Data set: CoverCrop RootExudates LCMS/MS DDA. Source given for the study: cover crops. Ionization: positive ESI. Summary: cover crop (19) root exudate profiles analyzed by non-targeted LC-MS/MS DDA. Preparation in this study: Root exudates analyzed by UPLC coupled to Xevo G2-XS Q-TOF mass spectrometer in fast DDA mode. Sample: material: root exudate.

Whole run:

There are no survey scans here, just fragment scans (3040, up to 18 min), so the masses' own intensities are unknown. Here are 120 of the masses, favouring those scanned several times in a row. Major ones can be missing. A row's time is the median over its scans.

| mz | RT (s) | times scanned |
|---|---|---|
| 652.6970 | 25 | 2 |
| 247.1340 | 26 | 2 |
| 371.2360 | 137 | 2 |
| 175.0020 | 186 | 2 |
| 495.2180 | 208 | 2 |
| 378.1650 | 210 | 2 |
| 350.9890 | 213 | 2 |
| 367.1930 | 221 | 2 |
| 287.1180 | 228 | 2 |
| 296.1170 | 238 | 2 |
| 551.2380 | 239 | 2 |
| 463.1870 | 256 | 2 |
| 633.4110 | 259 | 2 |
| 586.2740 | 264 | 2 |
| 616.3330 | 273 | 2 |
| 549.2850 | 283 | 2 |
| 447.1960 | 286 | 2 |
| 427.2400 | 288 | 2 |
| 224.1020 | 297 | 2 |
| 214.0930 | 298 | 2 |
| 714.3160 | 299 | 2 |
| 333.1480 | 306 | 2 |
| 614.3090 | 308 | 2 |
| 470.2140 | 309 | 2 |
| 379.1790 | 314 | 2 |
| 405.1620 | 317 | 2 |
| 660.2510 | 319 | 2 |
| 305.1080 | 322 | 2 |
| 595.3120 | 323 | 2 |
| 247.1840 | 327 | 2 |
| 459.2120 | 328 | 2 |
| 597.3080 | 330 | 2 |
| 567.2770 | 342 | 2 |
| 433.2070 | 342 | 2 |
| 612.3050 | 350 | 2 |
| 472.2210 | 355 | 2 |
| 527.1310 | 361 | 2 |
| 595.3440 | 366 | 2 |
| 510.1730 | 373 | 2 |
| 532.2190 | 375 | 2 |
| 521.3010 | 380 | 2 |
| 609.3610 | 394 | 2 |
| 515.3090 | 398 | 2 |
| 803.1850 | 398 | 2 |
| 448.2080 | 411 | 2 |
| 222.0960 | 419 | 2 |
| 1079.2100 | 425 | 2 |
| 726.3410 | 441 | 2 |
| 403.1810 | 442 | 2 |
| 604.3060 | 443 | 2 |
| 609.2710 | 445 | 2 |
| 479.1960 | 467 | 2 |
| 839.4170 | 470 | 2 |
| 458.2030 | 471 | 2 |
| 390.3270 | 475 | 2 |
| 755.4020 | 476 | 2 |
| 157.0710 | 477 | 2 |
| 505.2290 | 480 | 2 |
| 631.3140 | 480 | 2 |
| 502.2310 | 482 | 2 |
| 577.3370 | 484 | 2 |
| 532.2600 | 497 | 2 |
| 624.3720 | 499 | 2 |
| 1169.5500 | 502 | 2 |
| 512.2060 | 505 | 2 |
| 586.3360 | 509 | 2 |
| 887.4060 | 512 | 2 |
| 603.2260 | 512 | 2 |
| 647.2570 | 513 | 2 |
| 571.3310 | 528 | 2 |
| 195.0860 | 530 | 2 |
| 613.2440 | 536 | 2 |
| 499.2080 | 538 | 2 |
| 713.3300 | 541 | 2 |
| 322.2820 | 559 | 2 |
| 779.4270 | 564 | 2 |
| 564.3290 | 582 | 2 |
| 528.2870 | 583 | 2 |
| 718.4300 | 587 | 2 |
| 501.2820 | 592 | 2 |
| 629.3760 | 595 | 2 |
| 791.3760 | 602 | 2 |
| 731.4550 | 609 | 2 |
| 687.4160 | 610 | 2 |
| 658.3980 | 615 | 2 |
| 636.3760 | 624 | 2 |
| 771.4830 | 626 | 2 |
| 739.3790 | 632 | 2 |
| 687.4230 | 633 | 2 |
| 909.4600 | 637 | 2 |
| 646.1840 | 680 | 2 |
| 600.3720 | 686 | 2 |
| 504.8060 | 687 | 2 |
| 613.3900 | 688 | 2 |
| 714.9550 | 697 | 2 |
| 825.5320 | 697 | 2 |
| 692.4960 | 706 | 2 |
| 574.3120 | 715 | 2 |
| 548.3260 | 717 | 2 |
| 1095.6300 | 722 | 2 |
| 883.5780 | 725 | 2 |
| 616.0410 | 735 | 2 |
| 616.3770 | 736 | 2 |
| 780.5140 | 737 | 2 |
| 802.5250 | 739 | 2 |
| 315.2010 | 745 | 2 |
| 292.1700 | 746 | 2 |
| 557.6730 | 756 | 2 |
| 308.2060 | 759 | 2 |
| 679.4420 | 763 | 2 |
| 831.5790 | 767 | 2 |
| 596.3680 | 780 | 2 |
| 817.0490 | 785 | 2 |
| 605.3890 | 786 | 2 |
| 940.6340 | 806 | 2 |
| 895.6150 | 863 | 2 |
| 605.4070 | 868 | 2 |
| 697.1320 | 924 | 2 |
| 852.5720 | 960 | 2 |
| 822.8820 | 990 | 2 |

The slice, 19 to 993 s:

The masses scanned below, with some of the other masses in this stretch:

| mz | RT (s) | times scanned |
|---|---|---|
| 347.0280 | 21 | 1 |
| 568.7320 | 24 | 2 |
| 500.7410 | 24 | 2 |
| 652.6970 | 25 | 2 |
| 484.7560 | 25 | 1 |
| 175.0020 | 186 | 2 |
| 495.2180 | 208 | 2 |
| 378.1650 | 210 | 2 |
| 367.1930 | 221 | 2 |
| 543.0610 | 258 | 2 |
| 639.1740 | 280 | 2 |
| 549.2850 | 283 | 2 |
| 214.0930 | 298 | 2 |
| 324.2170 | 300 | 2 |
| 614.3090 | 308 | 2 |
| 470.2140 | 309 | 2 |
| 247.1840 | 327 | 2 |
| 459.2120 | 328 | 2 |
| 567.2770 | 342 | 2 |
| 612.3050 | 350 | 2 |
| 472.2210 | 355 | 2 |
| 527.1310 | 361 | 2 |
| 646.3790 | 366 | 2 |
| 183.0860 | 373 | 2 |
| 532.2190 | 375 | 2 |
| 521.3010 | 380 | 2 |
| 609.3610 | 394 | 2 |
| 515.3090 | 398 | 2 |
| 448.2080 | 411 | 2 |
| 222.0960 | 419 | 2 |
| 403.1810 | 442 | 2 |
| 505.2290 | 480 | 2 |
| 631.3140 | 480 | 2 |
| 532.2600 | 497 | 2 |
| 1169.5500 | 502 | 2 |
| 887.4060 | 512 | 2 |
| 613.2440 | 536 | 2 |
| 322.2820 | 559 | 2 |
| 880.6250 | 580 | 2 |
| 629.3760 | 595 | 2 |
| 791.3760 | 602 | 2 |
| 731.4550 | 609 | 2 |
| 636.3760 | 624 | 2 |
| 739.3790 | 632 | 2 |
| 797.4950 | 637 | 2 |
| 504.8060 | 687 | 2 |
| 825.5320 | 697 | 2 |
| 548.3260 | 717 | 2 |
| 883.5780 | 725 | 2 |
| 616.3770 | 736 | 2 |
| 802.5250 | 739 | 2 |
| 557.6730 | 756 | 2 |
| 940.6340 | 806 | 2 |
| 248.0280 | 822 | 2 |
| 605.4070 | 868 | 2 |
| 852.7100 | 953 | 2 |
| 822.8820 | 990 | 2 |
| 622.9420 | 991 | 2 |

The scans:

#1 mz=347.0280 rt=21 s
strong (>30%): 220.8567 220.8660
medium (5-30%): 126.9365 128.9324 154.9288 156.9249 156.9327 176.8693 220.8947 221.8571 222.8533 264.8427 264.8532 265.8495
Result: Likely inorganic or metal-containing ion. (p = 0.65)

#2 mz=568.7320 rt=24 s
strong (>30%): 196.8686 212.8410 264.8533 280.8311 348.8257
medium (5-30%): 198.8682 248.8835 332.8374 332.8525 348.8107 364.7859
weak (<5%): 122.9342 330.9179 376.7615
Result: Likely inorganic or metal-containing ion. (p = 0.65)

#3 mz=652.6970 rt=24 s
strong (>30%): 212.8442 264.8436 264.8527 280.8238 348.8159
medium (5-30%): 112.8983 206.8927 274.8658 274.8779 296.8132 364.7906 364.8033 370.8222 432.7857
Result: Likely inorganic or metal-containing ion. (p = 0.65)

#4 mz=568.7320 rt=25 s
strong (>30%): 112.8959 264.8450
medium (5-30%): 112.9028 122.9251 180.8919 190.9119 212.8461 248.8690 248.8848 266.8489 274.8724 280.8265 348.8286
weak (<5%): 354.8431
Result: Likely inorganic or metal-containing ion. (p = 0.65)

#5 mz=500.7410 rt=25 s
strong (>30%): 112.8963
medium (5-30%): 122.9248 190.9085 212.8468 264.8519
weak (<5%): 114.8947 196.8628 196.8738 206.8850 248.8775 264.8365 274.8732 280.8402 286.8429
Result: Likely inorganic or metal-containing ion. (p = 0.65)

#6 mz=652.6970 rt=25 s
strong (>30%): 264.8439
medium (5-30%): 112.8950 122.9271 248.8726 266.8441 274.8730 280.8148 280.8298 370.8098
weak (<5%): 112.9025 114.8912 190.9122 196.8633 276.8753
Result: Likely inorganic or metal-containing ion. (p = 0.65)

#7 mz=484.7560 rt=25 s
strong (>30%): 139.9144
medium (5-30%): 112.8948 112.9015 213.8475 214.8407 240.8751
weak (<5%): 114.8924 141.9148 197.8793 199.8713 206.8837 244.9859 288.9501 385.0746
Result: Likely inorganic or metal-containing ion. (p = 0.65)

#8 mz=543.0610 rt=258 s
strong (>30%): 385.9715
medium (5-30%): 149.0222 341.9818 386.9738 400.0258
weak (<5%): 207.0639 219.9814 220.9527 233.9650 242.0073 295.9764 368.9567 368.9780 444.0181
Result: Likely inorganic or metal-containing ion. (p = 0.80)

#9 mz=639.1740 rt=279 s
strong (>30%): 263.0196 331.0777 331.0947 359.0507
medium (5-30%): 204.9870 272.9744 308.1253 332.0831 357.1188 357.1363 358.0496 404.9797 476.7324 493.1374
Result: Best ion formula, uncertain: C32H31O14+. (p = 0.65).
Peak assignments: m/z 263.0196 C12H7O7+; m/z 331.0947 C21H15O4+; m/z 357.1188 C16H21O9+; m/z 493.1374 C23H25O12+ (loss of C9H6O2)

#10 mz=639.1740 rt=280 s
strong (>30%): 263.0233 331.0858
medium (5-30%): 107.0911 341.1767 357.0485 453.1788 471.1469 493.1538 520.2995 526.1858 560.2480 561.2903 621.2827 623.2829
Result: Best ion formula, uncertain: C32H31O14+. (p = 0.58).
Structure candidates, most likely first: Malvidin-3-O-(6-p-coumaroyl)glucoside, COc1cc(-c2[o+]c3cc(O)cc(O)c3cc2OC2OC(COC(=O)C=Cc3ccc(O)cc3)C(O)C(O)C2O)cc(OC)c1O as [M]+, p=9%; COc1cc(-c2oc3cc(=O)cc(O)c-3cc2OC2OC(COC(=O)C=Cc3ccc(O)cc3)C(O)C(O)C2O)cc(OC)c1O as [M+H]+, p=5%; other, p=86%
Peak assignments: m/z 331.0858 C10H19O12+; m/z 341.1767 C21H25O4+; m/z 357.0485 C14H13O11+

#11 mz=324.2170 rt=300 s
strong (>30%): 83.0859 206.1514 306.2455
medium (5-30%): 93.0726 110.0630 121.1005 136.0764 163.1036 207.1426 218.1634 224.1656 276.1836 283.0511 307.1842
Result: Best ion formula, uncertain: C18H30NO4+. This scan alone may not settle the call.

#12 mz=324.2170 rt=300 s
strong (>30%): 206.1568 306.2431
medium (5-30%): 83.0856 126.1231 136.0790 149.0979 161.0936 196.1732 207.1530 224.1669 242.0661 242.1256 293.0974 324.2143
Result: Best ion formula, uncertain: C18H30NO4+. This scan alone may not settle the call. Much of the strong signal is not assigned to this ion.

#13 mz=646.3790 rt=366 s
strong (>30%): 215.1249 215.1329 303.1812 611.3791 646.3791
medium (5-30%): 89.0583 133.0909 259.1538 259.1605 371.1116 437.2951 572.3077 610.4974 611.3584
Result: Best ion formula, uncertain: C32H56NO12+. The call may need more than this one scan.

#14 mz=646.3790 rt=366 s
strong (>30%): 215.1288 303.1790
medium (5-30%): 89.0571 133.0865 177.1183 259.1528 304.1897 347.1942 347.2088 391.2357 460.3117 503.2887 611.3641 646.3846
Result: Best ion formula, uncertain: C32H56NO12+. The call may need more than this one scan. (p = 0.52).
Peak assignments: m/z 133.0865 C6H13O3+; m/z 215.1288 C11H19O4+; m/z 259.1528 C13H23O5+; m/z 303.1790 C15H27O6+; m/z 304.1897 C18H26NO3+; m/z 503.2887 C25H43O10+ (loss of C7H13NO2); m/z 646.3846 precursor

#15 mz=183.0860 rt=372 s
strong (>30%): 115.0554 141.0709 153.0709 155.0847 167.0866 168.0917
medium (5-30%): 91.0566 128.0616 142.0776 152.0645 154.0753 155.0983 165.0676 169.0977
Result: Best ion formula, uncertain: C6H15O6+. Much of the strong signal is not assigned to this ion.

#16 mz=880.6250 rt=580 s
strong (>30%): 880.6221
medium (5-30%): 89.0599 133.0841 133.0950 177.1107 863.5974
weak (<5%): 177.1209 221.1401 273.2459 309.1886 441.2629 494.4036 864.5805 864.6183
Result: The ion is C42H90NO17+. This scan alone may not settle the call. (p = 0.92).
Peak assignments: m/z 89.0599 C4H9O2+; m/z 177.1107 C8H17O4+; m/z 221.1401 C10H21O5+; m/z 309.1886 C14H29O7+; m/z 441.2629 C27H37O5+; m/z 494.4036 C26H56NO7+; m/z 863.5974 C42H87O17+ (loss of NH3); m/z 864.5805 C41H86NO17+ (loss of CH4); m/z 880.6221 precursor

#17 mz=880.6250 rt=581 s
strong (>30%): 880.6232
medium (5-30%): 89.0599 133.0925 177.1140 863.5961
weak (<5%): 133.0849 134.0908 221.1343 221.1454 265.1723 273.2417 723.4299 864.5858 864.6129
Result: The ion is C42H90NO17+. This scan alone may not settle the call. (p = 0.92).
Peak assignments: m/z 89.0599 C4H9O2+; m/z 133.0849 C6H13O3+; m/z 221.1343 C17H17+; m/z 273.2417 C16H33O3+; m/z 863.5961 C42H87O17+ (loss of NH3); m/z 864.5858 C41H86NO17+ (loss of CH4); m/z 880.6232 precursor

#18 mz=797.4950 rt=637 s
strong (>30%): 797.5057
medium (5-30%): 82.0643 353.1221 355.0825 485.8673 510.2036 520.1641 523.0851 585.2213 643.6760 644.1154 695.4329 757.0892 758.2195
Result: Best ion formula, uncertain: C38H78KO14+. Another ion of the same compound would help confirm this.

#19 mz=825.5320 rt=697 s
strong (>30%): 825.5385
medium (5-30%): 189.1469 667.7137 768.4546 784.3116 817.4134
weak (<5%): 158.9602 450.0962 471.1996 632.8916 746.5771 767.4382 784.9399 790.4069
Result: Best ion formula, uncertain: C40H82KO14+. Another ion of the same compound would help confirm this.

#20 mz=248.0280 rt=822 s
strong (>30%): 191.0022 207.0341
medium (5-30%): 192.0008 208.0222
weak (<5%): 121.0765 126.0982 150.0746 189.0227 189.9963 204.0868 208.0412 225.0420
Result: Likely siloxane background ion. (p = 0.95)

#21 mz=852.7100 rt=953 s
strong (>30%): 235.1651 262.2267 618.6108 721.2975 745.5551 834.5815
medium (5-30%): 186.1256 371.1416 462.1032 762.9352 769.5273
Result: Best ion formula, uncertain: C54H94NO6+.

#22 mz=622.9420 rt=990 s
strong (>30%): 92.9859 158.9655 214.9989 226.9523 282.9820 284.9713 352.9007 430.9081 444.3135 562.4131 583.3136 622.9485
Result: Likely inorganic or metal-containing ion. (p = 0.65)

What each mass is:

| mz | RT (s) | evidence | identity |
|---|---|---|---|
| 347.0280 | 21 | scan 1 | probably an inorganic or metal-containing ion |
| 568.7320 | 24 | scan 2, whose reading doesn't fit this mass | no label |
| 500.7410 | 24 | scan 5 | probably an inorganic or metal-containing ion |
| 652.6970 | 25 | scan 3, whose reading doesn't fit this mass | no label |
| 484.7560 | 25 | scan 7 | probably an inorganic or metal-containing ion |
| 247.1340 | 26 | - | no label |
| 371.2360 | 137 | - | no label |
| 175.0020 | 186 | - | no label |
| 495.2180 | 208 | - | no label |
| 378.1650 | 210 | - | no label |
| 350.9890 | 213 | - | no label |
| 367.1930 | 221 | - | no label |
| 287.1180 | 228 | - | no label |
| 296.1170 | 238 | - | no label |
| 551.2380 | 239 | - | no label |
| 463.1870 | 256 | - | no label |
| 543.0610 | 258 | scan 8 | probably an inorganic or metal-containing ion |
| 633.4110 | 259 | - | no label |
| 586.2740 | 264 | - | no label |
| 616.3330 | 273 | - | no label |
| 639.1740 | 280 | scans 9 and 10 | tentatively C32H31O14+ |
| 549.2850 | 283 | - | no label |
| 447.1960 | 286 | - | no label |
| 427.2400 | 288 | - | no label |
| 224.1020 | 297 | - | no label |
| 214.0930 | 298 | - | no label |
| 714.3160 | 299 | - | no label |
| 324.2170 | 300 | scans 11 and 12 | tentatively C18H30NO4+ |
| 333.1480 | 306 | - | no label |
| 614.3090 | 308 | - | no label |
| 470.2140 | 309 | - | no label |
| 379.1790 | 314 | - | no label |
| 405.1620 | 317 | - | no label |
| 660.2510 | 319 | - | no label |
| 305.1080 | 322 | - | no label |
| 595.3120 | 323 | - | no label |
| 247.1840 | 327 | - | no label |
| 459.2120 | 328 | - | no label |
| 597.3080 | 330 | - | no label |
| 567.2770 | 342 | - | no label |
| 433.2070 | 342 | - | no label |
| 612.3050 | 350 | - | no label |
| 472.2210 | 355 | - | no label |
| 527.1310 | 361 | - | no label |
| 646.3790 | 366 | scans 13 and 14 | tentatively C32H56NO12+ |
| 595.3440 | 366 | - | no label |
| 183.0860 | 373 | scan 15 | tentatively C6H15O6+ (the spectrum may be mixed) |
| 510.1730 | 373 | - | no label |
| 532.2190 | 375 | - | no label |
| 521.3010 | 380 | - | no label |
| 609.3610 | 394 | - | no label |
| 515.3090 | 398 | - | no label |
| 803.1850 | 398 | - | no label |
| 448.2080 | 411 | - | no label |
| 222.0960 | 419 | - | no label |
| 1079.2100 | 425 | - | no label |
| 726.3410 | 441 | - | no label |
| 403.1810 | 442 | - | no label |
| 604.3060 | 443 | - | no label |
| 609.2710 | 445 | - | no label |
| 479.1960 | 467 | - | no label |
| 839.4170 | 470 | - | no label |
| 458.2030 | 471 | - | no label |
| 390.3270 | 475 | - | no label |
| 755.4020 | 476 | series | probably a PEG-type polymer or detergent, in a series 44.026 Da apart in neutral mass |
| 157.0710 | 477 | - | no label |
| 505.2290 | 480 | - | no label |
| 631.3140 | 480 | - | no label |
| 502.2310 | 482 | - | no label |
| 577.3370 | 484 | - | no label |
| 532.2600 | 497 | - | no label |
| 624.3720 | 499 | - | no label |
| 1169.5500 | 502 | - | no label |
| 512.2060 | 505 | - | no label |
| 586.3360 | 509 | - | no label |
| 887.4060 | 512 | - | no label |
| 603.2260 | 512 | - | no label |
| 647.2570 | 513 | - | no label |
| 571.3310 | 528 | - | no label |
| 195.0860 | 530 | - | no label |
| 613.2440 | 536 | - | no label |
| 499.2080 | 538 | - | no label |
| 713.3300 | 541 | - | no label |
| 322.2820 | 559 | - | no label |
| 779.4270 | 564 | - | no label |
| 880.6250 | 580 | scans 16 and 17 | probably C42H90NO17+ |
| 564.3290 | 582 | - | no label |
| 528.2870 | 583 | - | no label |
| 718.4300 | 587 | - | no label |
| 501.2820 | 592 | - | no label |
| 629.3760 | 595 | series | probably a PEG-type polymer or detergent, in a series 44.026 Da apart in neutral mass |
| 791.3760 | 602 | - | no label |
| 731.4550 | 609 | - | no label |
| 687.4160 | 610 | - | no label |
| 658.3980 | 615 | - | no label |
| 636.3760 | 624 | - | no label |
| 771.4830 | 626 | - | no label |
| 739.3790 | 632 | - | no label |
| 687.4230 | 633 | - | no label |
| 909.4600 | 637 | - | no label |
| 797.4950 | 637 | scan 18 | tentatively C38H78KO14+ |
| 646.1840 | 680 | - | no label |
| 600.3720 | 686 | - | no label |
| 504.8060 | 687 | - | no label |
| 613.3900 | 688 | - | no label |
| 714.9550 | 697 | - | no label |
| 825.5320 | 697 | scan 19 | tentatively C40H82KO14+ |
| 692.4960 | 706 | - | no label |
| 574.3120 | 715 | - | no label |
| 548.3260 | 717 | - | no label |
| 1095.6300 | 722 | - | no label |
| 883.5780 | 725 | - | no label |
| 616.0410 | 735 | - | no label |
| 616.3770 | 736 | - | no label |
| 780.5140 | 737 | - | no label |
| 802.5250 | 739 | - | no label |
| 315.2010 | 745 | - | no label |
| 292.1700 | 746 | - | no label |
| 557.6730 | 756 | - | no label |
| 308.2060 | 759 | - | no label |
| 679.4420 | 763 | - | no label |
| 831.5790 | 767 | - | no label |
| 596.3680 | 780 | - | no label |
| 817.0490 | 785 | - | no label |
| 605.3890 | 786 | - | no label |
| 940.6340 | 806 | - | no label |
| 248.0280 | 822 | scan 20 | probably a siloxane background ion |
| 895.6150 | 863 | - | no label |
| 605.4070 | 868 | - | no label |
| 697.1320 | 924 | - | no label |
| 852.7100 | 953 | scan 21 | tentatively C54H94NO6+ |
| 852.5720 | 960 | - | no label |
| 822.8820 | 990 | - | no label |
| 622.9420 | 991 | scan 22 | probably an inorganic or metal-containing ion |